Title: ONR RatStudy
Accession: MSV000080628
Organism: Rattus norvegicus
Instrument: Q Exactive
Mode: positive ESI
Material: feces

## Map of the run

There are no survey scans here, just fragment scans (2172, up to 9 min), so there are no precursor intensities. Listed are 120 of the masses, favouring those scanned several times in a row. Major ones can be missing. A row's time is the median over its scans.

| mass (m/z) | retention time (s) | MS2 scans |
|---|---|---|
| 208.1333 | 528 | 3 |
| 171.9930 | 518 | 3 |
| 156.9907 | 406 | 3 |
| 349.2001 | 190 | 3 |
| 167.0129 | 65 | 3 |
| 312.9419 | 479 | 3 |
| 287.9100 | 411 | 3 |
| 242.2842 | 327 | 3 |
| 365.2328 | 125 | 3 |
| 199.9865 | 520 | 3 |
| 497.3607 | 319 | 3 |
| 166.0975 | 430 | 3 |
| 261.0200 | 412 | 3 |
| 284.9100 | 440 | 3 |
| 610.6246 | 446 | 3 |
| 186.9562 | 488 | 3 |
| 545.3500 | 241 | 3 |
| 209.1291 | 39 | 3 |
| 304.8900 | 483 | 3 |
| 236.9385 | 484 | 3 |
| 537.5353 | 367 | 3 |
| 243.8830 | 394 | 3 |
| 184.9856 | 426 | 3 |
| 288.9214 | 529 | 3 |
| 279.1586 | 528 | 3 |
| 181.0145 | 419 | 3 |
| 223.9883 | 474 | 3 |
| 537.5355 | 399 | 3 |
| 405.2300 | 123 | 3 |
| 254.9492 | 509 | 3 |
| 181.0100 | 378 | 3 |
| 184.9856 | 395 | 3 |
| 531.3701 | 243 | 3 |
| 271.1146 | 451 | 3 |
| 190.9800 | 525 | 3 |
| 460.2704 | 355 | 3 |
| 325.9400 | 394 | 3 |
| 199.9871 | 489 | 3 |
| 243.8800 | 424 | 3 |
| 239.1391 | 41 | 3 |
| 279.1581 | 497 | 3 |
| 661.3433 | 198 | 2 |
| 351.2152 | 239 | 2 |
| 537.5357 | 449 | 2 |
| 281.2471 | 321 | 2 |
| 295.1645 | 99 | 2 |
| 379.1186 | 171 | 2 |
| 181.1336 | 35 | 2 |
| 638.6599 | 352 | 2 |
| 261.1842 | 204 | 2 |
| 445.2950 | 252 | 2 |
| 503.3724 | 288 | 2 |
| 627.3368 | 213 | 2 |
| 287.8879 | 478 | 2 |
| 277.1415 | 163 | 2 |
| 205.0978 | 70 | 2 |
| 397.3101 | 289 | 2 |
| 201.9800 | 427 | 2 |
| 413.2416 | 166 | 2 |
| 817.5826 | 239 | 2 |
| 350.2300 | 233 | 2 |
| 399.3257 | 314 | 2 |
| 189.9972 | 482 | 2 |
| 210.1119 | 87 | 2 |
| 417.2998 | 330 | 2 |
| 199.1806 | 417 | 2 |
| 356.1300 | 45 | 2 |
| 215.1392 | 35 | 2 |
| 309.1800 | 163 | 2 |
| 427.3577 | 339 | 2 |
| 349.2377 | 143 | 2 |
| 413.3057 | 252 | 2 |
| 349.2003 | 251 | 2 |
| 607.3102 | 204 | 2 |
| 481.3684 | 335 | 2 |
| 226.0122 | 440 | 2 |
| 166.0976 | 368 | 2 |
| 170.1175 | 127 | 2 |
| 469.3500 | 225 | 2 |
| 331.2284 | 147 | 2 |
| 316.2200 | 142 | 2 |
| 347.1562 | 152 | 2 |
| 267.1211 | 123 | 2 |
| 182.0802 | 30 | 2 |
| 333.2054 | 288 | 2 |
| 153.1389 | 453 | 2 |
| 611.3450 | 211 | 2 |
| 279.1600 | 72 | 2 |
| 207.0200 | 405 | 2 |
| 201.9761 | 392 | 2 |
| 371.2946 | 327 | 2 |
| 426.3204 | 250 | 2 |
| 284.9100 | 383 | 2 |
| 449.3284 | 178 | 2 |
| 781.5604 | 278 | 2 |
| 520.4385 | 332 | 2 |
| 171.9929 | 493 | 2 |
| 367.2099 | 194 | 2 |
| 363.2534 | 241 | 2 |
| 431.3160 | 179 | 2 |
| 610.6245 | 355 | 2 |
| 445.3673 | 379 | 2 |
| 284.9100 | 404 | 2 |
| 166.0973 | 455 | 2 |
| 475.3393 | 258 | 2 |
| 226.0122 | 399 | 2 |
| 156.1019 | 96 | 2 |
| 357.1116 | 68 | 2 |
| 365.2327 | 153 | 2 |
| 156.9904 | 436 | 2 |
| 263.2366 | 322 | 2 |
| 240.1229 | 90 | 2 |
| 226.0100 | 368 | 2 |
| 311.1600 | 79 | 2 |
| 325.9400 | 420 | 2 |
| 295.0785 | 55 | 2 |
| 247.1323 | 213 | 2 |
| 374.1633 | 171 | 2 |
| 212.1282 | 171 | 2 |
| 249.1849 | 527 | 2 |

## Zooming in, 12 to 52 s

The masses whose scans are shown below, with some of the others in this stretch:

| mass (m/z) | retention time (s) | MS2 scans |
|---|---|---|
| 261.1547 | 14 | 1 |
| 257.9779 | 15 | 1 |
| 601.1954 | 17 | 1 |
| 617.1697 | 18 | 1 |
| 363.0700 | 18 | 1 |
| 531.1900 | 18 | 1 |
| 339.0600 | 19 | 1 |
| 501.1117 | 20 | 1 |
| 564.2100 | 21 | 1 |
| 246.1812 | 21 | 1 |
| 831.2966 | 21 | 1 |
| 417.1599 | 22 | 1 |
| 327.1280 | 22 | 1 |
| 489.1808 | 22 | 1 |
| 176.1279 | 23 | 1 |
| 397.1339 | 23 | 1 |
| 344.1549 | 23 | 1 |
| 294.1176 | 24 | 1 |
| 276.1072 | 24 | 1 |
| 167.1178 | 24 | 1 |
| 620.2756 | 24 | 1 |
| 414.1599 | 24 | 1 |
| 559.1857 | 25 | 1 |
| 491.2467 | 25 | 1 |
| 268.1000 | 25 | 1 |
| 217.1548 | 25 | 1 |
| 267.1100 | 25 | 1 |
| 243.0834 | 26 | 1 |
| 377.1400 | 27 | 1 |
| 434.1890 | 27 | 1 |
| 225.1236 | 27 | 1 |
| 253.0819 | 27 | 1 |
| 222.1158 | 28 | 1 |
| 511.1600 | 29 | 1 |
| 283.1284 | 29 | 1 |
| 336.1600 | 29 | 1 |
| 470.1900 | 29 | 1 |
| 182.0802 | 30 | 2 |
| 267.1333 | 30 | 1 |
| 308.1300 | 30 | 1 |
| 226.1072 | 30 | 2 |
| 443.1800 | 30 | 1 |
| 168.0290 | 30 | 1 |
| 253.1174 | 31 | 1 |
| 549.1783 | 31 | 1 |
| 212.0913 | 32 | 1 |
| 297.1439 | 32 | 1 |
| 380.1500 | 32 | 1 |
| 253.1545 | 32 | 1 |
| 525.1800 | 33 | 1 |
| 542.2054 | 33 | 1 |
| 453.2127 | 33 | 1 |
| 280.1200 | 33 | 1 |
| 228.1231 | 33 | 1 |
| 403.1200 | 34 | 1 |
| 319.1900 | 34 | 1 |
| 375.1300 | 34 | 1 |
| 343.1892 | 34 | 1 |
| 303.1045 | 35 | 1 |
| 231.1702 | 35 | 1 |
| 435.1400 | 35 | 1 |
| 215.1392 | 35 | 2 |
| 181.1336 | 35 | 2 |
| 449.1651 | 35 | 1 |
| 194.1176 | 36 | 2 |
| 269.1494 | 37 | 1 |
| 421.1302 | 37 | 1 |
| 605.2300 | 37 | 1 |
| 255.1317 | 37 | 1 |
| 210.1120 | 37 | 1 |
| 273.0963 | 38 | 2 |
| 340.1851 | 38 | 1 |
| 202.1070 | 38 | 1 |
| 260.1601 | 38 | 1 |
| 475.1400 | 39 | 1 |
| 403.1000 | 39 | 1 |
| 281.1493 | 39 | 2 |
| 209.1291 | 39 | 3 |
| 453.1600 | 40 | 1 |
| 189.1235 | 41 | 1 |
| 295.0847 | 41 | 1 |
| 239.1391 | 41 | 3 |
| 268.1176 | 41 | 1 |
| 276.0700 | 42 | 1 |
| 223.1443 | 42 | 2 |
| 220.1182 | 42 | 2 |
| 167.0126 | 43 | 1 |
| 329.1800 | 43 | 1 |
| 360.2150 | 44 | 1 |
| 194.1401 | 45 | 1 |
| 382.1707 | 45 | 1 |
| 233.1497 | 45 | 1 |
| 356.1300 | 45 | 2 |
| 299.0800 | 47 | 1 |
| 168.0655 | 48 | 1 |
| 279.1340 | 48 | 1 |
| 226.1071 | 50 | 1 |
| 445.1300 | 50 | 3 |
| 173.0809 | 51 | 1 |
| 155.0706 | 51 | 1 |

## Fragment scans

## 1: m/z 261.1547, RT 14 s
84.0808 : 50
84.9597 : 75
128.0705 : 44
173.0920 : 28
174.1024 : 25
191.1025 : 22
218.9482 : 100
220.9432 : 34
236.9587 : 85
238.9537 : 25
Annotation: Tentative composition C10H21N4O4+. This scan alone may not settle the call. Much of the strong signal is not assigned to this ion.

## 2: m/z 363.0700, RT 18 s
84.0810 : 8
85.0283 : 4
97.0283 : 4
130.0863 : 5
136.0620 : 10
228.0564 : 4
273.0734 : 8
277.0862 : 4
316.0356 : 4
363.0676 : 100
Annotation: Small ions: 85.0283 C4H5O2+, 84.0810 C5H10N+. No confident formula. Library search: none.

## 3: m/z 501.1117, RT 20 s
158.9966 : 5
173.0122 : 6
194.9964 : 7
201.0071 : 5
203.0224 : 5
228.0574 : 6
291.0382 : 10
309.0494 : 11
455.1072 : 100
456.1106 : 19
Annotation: Reads as metal adduct ion.

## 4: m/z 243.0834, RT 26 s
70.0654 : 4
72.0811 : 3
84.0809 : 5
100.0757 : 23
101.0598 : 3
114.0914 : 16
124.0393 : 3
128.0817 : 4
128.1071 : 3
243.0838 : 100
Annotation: No confident formula. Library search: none.

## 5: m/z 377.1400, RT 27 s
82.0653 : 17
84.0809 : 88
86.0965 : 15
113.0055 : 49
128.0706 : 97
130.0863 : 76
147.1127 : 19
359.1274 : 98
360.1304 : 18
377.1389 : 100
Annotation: Small ions: 86.0965 C5H12N+, 84.0809 C5H10N+, 82.0653 C5H8N+. No confident formula. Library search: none.

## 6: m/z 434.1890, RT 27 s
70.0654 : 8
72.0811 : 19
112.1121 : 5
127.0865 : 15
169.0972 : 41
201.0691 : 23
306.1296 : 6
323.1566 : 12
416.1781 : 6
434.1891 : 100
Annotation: Likely formula C17H31N5O4S2 ([M+H]+, ion C17H32N5O4S2+).
Peaks: 70.0654 C4H8N+; 72.0811 C4H10N+; 112.1121 C7H14N+; 127.0865 C6H11N2O+; 169.0972 C8H13N2O2+; 306.1296 C12H24N3O2S2+; 323.1566 C12H27N4O2S2+; 416.1781 C17H30N5O3S2+ loss of H2O; 434.1891 C17H32N5O4S2+ (precursor)

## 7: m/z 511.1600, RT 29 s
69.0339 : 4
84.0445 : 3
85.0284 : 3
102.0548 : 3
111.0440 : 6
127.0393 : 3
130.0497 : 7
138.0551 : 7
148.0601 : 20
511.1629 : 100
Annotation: Small ions: 130.0497 C5H8NO3+, 102.0548 C4H8NO2+, 85.0284 C4H5O2+, 84.0445 C4H6NO+. No confident formula. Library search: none.

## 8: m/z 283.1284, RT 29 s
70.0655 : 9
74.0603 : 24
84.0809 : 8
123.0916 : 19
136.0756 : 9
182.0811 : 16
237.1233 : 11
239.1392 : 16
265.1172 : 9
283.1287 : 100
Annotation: [M+H]+ of C13H18N2O5; probably Thr-Tyr, CC(O)C(N)C(=O)NC(Cc1ccc(O)cc1)C(=O)O or a near isomer.
Peaks: 70.0655 C4H8N+; 74.0603 C3H8NO+; 84.0809 C5H10N+; 123.0916 C7H11N2+; 136.0756 C8H10NO+; 182.0811 C9H12NO3+; 237.1233 C12H17N2O3+ loss of CH2O2; 239.1392 C12H19N2O3+ loss of CO2; 265.1172 C13H17N2O4+ loss of H2O; 283.1287 C13H19N2O5+ (precursor)

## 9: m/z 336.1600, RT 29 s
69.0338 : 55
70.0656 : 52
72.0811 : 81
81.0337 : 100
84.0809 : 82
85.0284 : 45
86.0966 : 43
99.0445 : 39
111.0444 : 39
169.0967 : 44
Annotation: Small ions: 86.0966 C5H12N+, 85.0284 C4H5O2+, 84.0809 C5H10N+, 72.0811 C4H10N+, 70.0656 C4H8N+. No confident formula. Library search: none.

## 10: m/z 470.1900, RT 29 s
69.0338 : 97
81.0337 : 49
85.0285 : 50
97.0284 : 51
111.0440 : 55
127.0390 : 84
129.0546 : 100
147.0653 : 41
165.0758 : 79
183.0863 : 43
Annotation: Tentative composition C18H32NO13+. This ion alone may not settle the call.
Peaks: 69.0338 C4H5O+; 81.0337 C5H5O+; 85.0285 C4H5O2+; 97.0284 C5H5O2+; 111.0440 C6H7O2+; 127.0390 C6H7O3+; 129.0546 C6H9O3+; 147.0653 C6H11O4+; 165.0758 C6H13O5+; 183.0863 C6H15O6+

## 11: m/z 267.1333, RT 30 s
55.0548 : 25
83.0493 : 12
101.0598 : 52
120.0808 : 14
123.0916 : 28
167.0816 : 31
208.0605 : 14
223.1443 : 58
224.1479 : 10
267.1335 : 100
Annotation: Tentative composition C13H19N2O4+. The call may need more than this one scan.
Peaks: 55.0548 C4H7+; 83.0493 C5H7O+; 101.0598 C5H9O2+; 120.0808 C8H10N+; 123.0916 C7H11N2+; 167.0816 C8H11N2O2+; 208.0605 C10H10NO4+ loss of C3H9N; 223.1443 C12H19N2O2+ loss of CO2; 267.1335 C13H19N2O4+ (precursor)
Possible structures for C13H18N2O4 [M+H]+ (probability): 2-(4-aminobutanoylamino)-3-(4-hydroxyphenyl)propanoic acid, NCCCC(=O)NC(Cc1ccc(O)cc1)C(=O)O: 15%; CC(CC(N)=O)NC(Cc1ccc(O)cc1)C(=O)O: 5%; other: 80%

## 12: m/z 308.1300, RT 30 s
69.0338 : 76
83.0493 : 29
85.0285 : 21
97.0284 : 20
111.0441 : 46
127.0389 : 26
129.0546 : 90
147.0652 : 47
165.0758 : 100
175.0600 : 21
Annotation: Small ions: 85.0285 C4H5O2+. No confident formula. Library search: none.

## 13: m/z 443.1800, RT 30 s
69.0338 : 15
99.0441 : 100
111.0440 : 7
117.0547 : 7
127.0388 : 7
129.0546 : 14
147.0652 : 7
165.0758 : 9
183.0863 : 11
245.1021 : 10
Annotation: Tentative composition C18H27N4O9+. This scan alone may not settle the call.
Peaks: 69.0338 C4H5O+; 99.0441 C5H7O2+; 111.0440 C6H7O2+; 117.0547 C5H9O3+; 127.0388 C6H7O3+; 129.0546 C6H9O3+; 147.0652 C6H11O4+; 165.0758 C6H13O5+
Possible structures for C18H26N4O9 [M+H]+ (probability): NC(CO)C(=O)NC(CO)C(=O)NC(CO)C(=O)NC(Cc1ccc(O)cc1)C(=O)O (in silico): 13%; other: 87%

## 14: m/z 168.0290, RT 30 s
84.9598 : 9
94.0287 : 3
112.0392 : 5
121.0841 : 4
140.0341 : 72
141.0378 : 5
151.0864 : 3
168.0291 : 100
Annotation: Tentatively 2,6-Pyridinedicarboxylic acid, O=C(O)c1cccc(C(=O)O)n1 (C7H5NO4, [M+H]+). Likely class: Pyridines and derivatives. This scan alone may not settle the call.
Peaks: 94.0287 C5H4NO+ loss of C2H2O3; 112.0392 C5H6NO2+ loss of C2O2; 140.0341 C6H6NO3+ loss of CO; 168.0291 C7H6NO4+ (precursor)
Possible structures for C7H5NO4 [M+H]+ (probability): 2,6-Pyridinedicarboxylic acid, O=C(O)c1cccc(C(=O)O)n1: 67%; other: 33%

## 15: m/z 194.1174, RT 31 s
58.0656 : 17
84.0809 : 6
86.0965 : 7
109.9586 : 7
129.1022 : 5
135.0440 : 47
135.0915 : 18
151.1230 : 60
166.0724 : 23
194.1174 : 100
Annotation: Likely formula C11H15NO2 ([M+H]+, ion C11H16NO2+).

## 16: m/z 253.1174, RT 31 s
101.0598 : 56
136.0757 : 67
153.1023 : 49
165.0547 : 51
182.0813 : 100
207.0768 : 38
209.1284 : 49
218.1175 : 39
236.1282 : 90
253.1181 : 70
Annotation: Likely formula C12H16N2O4 ([M+H]+, ion C12H17N2O4+).
Peaks: 101.0598 C5H9O2+; 136.0757 C8H10NO+; 153.1023 C8H13N2O+; 165.0547 C9H9O3+ loss of C3H8N2O; 182.0813 C9H12NO3+ loss of C3H5NO; 207.0768 C10H11N2O3+ loss of C2H6O; 209.1284 C11H17N2O2+ loss of CO2; 253.1181 C12H17N2O4+ (precursor)

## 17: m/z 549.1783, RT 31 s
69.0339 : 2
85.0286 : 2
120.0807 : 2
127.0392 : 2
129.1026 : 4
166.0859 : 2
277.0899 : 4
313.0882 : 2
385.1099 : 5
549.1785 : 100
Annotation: Small ions: 120.0807 C8H10N+, 85.0286 C4H5O2+. No confident formula. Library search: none.

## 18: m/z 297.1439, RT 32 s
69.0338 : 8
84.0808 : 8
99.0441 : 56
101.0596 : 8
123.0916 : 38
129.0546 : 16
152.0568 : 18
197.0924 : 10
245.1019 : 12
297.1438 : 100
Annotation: Tentative composition C14H21N2O5+. This scan alone may not settle the call.
Peaks: 69.0338 C4H5O+; 84.0808 C5H10N+; 99.0441 C5H7O2+; 101.0596 C5H9O2+; 123.0916 C7H11N2+; 129.0546 C6H9O3+; 152.0568 C7H8N2O2+•; 197.0924 C9H13N2O3+; 297.1438 C14H21N2O5+ (precursor)

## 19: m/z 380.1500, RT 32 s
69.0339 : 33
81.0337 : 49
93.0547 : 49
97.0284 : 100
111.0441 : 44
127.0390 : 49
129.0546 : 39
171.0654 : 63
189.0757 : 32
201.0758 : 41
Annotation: Small ions: 93.0547 C3H9O3+. Candidate ion formulas, none certain: C22H22NO5+ 0.47. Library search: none.

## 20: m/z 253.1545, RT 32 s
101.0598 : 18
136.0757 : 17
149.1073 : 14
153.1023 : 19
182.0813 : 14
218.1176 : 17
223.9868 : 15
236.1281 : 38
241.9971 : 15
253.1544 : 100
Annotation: Tentatively NCCCCNC(Cc1ccc(O)cc1)C(=O)O (C13H20N2O3, [M+H]+).
Peaks: 101.0598 C5H9O2+; 136.0757 C8H10NO+; 149.1073 C9H13N2+; 153.1023 C8H13N2O+; 182.0813 C9H12NO3+ loss of C4H9N; 218.1176 C13H16NO2+ loss of H2O + NH3; 236.1281 C13H18NO3+ loss of NH3; 253.1544 C13H21N2O3+ (precursor)
Possible structures for C13H20N2O3 [M+H]+ (probability): NCCCCNC(Cc1ccc(O)cc1)C(=O)O: 68%; other: 32%

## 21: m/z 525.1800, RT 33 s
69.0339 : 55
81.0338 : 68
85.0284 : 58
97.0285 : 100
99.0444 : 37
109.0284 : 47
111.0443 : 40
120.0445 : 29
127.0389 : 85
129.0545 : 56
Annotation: Small ions: 85.0284 C4H5O2+. Candidate ion formulas, none certain: C21H33O15+ 0.43. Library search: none.

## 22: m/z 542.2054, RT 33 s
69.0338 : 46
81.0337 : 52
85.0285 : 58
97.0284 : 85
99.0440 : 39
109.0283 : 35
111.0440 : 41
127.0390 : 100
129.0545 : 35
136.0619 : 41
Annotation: Small ions: 85.0285 C4H5O2+. No confident formula. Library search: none.

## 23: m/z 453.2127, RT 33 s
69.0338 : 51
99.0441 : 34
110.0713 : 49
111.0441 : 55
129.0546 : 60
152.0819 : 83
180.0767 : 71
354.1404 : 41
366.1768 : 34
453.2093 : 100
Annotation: No confident formula. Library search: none.

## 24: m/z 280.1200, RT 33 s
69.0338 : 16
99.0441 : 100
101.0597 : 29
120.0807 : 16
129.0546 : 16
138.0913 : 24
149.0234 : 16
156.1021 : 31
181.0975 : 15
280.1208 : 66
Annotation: Candidate ion formulas, none certain: C11H22NO5S+ 0.71. Top candidate: [M+H]+ of C11H21NO5S. If C11H22NO5S+: fragments: 156.1021 C8H14NO2+, 149.0234 C8H5O3+, 138.0913 C8H12NO+, 129.0546 C6H9O3+, 120.0807 C8H10N+, 101.0597 C5H9O2+, 99.0441 C5H7O2+, 69.0338 C4H5O+. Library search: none.

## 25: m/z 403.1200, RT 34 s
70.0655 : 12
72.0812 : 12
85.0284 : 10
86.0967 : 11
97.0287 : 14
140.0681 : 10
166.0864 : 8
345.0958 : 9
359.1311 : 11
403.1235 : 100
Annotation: Mass differences fit CO2 to 359.1311. Small ions: 86.0967 C5H12N+, 85.0284 C4H5O2+, 72.0812 C4H10N+, 70.0655 C4H8N+. No confident formula. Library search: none.

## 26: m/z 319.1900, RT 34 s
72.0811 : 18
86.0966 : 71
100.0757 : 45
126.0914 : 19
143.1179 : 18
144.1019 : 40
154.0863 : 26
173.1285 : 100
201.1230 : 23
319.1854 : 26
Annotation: Small ions: 86.0966 C5H12N+, 72.0811 C4H10N+. No confident formula. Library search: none.

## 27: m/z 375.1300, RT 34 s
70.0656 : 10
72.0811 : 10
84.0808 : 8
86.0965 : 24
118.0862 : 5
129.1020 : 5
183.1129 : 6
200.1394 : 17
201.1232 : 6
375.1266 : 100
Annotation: Small ions: 118.0862 C5H12NO2+, 86.0965 C5H12N+, 84.0808 C5H10N+, 72.0811 C4H10N+, 70.0656 C4H8N+. Candidate ion formulas, none certain: C17H19N4O6+ 0.39. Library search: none.

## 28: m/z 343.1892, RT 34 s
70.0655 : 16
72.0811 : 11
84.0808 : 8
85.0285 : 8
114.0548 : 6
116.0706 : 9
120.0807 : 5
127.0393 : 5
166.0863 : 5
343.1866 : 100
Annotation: Small ions: 120.0807 C8H10N+, 116.0706 C5H10NO2+, 114.0548 C5H8NO2+, 85.0285 C4H5O2+, 84.0808 C5H10N+, 72.0811 C4H10N+, 70.0655 C4H8N+. No confident formula. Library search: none.

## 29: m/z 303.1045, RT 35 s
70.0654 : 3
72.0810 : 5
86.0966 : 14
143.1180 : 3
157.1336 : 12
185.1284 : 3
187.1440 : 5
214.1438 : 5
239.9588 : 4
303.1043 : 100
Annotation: Small ions: 86.0966 C5H12N+, 72.0810 C4H10N+, 70.0654 C4H8N+. No confident formula. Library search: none.

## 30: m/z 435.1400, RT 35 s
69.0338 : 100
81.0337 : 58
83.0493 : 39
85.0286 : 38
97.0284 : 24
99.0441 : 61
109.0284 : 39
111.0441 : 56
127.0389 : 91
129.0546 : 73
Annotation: Small ions: 85.0286 C4H5O2+. Candidate ion formulas, none certain: C20H23N2O9+ 0.18; C21H27N2O4S2+ 0.10. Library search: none.

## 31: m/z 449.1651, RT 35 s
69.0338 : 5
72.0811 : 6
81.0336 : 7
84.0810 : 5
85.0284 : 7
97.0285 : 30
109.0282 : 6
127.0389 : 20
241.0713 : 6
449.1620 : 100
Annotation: Small ions: 85.0284 C4H5O2+, 84.0810 C5H10N+, 72.0811 C4H10N+. No confident formula. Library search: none.

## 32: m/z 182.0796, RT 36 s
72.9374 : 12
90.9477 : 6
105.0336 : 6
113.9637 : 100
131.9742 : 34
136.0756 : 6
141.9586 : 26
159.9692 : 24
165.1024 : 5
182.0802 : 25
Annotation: Tentative composition C9H12NO3+. This scan alone may not settle the call. Much of the strong signal is not assigned to this ion.

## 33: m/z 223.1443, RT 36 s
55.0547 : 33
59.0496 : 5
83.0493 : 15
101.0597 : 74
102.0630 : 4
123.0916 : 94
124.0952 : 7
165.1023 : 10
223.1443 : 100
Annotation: Tentative composition C12H19N2O2+.
Peaks: 55.0547 C4H7+; 59.0496 C3H7O+; 83.0493 C5H7O+; 101.0597 C5H9O2+; 123.0916 C7H11N2+; 165.1023 C9H13N2O+ loss of C3H6O; 223.1443 C12H19N2O2+ (precursor)

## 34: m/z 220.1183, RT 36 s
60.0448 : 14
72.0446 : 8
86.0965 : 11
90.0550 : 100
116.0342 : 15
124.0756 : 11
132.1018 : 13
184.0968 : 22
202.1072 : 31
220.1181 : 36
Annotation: C9H17NO5, seen as [M+H]+. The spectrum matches pantothenic acid, CC(C)(CO)C(O)C(=O)NCCC(=O)O (MSI level 2). No standard was run, so an isomer is possible.
Peaks: 72.0446 C3H6NO+; 86.0965 C5H12N+; 90.0550 C3H8NO2+; 116.0342 C4H6NO3+ (*C(=O)NCCC(=O)O); 124.0756 C7H10NO+; 184.0968 C9H14NO3+ loss of 2 H2O; 202.1072 C9H16NO4+ loss of H2O; 220.1181 C9H18NO5+ (precursor)

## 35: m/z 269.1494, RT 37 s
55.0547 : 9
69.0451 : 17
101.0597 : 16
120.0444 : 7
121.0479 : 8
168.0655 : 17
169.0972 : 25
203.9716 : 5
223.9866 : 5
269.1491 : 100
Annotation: Tentative composition C13H21N2O4+.
Peaks: 55.0547 C4H7+; 69.0451 C3H5N2+; 101.0597 C5H9O2+; 120.0444 C7H6NO+; 168.0655 C8H10NO3+; 169.0972 C8H13N2O2+; 269.1491 C13H21N2O4+ (precursor)

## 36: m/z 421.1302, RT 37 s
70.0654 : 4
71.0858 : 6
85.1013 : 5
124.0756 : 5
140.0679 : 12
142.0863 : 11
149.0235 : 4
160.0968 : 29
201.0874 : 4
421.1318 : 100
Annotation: Small ions: 85.1013 C6H13+, 71.0858 C5H11+, 70.0654 C4H8N+. No confident formula. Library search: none.

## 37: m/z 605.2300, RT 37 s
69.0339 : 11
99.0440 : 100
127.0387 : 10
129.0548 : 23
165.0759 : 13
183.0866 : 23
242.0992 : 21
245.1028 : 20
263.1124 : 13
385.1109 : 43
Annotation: No confident formula. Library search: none.

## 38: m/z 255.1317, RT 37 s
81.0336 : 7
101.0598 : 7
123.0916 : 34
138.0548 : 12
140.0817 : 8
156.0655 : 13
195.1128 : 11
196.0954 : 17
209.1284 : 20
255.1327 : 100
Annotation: Tentative composition C12H19N2O4+. This scan alone may not settle the call.
Peaks: 81.0336 C5H5O+; 101.0598 C5H9O2+; 123.0916 C7H11N2+; 138.0548 C7H8NO2+; 156.0655 C7H10NO3+ loss of C5H9NO; 195.1128 C10H15N2O2+ loss of C2H4O2; 196.0954 C10H14NO3+ loss of C2H5NO; 209.1284 C11H17N2O2+ loss of CH2O2; 255.1327 C12H19N2O4+ (precursor)

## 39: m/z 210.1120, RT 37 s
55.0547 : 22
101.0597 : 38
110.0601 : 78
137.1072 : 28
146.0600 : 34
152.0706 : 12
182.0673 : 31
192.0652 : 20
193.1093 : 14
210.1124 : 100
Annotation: Likely formula C11H15NO3 ([M+H]+, ion C11H16NO3+).
Peaks: 55.0547 C4H7+; 101.0597 C5H9O2+; 110.0601 C6H8NO+; 146.0600 C9H8NO+; 152.0706 C8H10NO2+ loss of C3H6O; 193.1093 C11H15NO2+•; 210.1124 C11H16NO3+ (precursor)

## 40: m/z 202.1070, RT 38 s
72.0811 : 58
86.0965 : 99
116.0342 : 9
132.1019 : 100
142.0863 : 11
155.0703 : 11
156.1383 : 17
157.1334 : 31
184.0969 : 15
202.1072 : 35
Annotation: Elutes with scan 34, and the two masses fit one molecule, C9H17NO5, as [M+H]+ there and [M+H-H2O]+ here. That would make the ion C9H16NO4+.
Peaks: 72.0811 C4H10N+; 86.0965 C5H12N+; 116.0342 C4H6NO3+ loss of C5H10O; 132.1019 C6H14NO2+ loss of C3H2O2; 142.0863 C7H12NO2+ loss of C2H4O2; 155.0703 C8H11O3+ loss of CH5NO; 184.0969 C9H14NO3+ loss of H2O; 202.1072 C9H16NO4+ (precursor)

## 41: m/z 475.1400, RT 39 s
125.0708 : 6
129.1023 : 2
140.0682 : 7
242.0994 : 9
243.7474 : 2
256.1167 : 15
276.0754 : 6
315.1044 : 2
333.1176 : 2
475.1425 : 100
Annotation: No confident formula. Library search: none.

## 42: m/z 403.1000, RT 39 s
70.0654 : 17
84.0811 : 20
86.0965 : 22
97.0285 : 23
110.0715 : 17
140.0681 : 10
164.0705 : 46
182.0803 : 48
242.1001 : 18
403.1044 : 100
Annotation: Small ions: 86.0965 C5H12N+, 84.0811 C5H10N+, 70.0654 C4H8N+. Candidate ion formulas, none certain: C12H21N4NaO8P+ 0.09. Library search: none.

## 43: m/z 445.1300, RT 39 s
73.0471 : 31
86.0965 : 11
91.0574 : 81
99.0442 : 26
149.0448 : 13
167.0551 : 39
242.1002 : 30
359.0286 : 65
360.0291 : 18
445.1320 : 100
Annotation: Reads as metal adduct ion.

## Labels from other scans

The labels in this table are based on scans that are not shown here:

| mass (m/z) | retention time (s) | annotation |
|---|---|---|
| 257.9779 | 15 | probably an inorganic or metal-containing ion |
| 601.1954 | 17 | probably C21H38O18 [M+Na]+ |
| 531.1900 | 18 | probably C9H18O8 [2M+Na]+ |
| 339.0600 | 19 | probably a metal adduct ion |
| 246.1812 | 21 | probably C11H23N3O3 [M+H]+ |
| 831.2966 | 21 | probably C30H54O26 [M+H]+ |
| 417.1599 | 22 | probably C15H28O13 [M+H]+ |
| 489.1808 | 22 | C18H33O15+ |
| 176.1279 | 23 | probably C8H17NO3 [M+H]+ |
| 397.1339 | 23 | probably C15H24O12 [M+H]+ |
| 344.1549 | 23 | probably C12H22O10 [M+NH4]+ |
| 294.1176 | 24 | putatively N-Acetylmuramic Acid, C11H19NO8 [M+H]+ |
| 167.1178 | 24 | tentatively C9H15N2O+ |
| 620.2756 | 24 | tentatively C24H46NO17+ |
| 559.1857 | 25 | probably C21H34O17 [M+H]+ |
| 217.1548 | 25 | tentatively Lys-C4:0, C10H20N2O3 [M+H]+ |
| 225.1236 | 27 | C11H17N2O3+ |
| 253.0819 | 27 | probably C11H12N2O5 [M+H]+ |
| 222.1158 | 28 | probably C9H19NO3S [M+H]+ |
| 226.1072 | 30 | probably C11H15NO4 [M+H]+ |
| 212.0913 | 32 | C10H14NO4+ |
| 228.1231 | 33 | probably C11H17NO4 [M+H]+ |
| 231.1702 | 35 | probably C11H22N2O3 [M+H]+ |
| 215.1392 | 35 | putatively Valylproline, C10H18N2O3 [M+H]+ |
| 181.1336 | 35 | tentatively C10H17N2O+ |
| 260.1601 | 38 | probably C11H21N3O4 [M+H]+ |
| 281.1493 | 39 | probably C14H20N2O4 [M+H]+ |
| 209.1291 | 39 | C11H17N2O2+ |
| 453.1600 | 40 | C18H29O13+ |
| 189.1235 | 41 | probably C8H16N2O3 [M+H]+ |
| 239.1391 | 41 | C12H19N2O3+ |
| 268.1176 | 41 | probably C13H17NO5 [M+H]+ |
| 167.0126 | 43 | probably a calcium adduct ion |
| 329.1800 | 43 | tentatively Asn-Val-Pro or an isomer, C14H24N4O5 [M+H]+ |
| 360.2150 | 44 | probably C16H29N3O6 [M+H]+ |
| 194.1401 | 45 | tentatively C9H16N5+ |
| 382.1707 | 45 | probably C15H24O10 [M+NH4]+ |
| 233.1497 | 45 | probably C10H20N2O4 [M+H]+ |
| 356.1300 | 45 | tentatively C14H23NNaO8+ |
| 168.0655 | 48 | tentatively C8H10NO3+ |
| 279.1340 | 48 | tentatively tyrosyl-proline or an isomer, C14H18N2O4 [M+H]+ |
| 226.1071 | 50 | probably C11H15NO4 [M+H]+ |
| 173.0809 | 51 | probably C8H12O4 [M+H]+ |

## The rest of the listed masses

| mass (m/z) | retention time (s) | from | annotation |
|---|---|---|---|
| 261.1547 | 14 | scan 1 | tentatively C10H21N4O4+ (the spectrum may be mixed) |
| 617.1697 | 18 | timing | probably [M+K]+ of the molecule that gives 601.1954 (C21H38O18) |
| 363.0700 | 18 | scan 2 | unassigned |
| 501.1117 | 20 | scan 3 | probably a metal adduct ion |
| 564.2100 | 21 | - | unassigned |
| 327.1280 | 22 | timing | probably [M+H]+ of the molecule that gives 344.1549 (C12H22O10) |
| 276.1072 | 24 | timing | probably [M+H-H2O]+ of the molecule that gives 294.1176 (putatively N-Acetylmuramic Acid) |
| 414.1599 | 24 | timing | probably [M+NH4]+ of the molecule that gives 397.1339 (C15H24O12) |
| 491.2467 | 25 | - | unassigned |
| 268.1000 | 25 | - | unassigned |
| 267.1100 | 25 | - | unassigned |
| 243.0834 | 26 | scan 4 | unassigned |
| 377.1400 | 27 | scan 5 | unassigned |
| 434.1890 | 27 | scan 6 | probably C17H31N5O4S2 [M+H]+ |
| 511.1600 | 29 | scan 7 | unassigned |
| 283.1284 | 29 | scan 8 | likely Thr-Tyr or an isomer, C13H18N2O5 [M+H]+ |
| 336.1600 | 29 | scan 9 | unassigned |
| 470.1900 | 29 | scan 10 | tentatively C18H32NO13+ |
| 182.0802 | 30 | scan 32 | tentatively C9H12NO3+ (the spectrum may be mixed) |
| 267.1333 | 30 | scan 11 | tentatively C13H19N2O4+ |
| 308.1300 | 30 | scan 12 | unassigned |
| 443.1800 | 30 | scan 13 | tentatively C18H27N4O9+ |
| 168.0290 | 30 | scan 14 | tentatively 2,6-Pyridinedicarboxylic acid, C7H5NO4 [M+H]+ |
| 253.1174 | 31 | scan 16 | probably C12H16N2O4 [M+H]+ |
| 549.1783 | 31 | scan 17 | unassigned |
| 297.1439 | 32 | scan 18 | tentatively C14H21N2O5+ |
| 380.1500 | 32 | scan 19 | unassigned |
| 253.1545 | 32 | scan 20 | tentatively NCCCCNC(Cc1ccc(O)cc1)C(=O)O, C13H20N2O3 [M+H]+ |
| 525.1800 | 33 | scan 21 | unassigned |
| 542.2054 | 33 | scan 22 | unassigned |
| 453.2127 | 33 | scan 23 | unassigned |
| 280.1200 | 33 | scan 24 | unassigned |
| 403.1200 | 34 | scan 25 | unassigned |
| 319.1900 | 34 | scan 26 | unassigned |
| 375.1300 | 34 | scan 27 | unassigned |
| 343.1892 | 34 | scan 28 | unassigned |
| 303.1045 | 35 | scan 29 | unassigned |
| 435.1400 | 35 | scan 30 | unassigned |
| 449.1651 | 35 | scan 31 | unassigned |
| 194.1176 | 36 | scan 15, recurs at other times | probably C11H15NO2 [M+H]+ (perhaps background, or a peak's tail) |
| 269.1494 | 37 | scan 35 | tentatively C13H21N2O4+ |
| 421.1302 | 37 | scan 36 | unassigned |
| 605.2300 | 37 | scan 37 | unassigned |
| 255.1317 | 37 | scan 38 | tentatively C12H19N2O4+ |
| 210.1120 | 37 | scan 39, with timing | probably [M+H-H2O]+ of the molecule that gives 228.1231 (C11H17NO4) |
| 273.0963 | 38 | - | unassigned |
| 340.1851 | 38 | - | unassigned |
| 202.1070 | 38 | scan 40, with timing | probably [M+H-H2O]+ of the molecule that gives 220.1182 (putatively pantothenic acid) |
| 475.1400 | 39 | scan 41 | unassigned |
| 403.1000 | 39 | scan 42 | unassigned |
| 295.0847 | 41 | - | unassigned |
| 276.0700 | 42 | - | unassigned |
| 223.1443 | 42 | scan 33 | tentatively C12H19N2O2+ |
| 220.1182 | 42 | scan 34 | putatively pantothenic acid, C9H17NO5 [M+H]+ |
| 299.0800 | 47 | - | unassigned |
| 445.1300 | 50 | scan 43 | probably a metal adduct ion |
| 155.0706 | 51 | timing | probably [M+H-H2O]+ of the molecule that gives 173.0809 (C8H12O4) |

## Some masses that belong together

- At 17 s, 2 masses probably come from one molecule, C21H38O18: 601.1954 [M+Na]+ and 617.1697 [M+K]+.
- At 23 s, 2 masses probably come from one molecule, C15H24O12: 397.1339 [M+H]+ and 414.1599 [M+NH4]+.
- At 23 s, 2 masses probably come from one molecule, C12H22O10: 344.1549 [M+NH4]+ and 327.1280 [M+H]+.
- At 24 s, 2 masses probably come from one molecule, putatively N-Acetylmuramic Acid (C11H19NO8): 294.1176 [M+H]+ and 276.1072 [M+H-H2O]+.
- At 33 s, 2 masses probably come from one molecule, C11H17NO4: 228.1231 [M+H]+ and 210.1120 [M+H-H2O]+.
- At 42 s, 2 masses probably come from one molecule, putatively pantothenic acid (C9H17NO5): 220.1182 [M+H]+ and 202.1070 [M+H-H2O]+.
- At 51 s, 2 masses probably come from one molecule, C8H12O4: 173.0809 [M+H]+ and 155.0706 [M+H-H2O]+.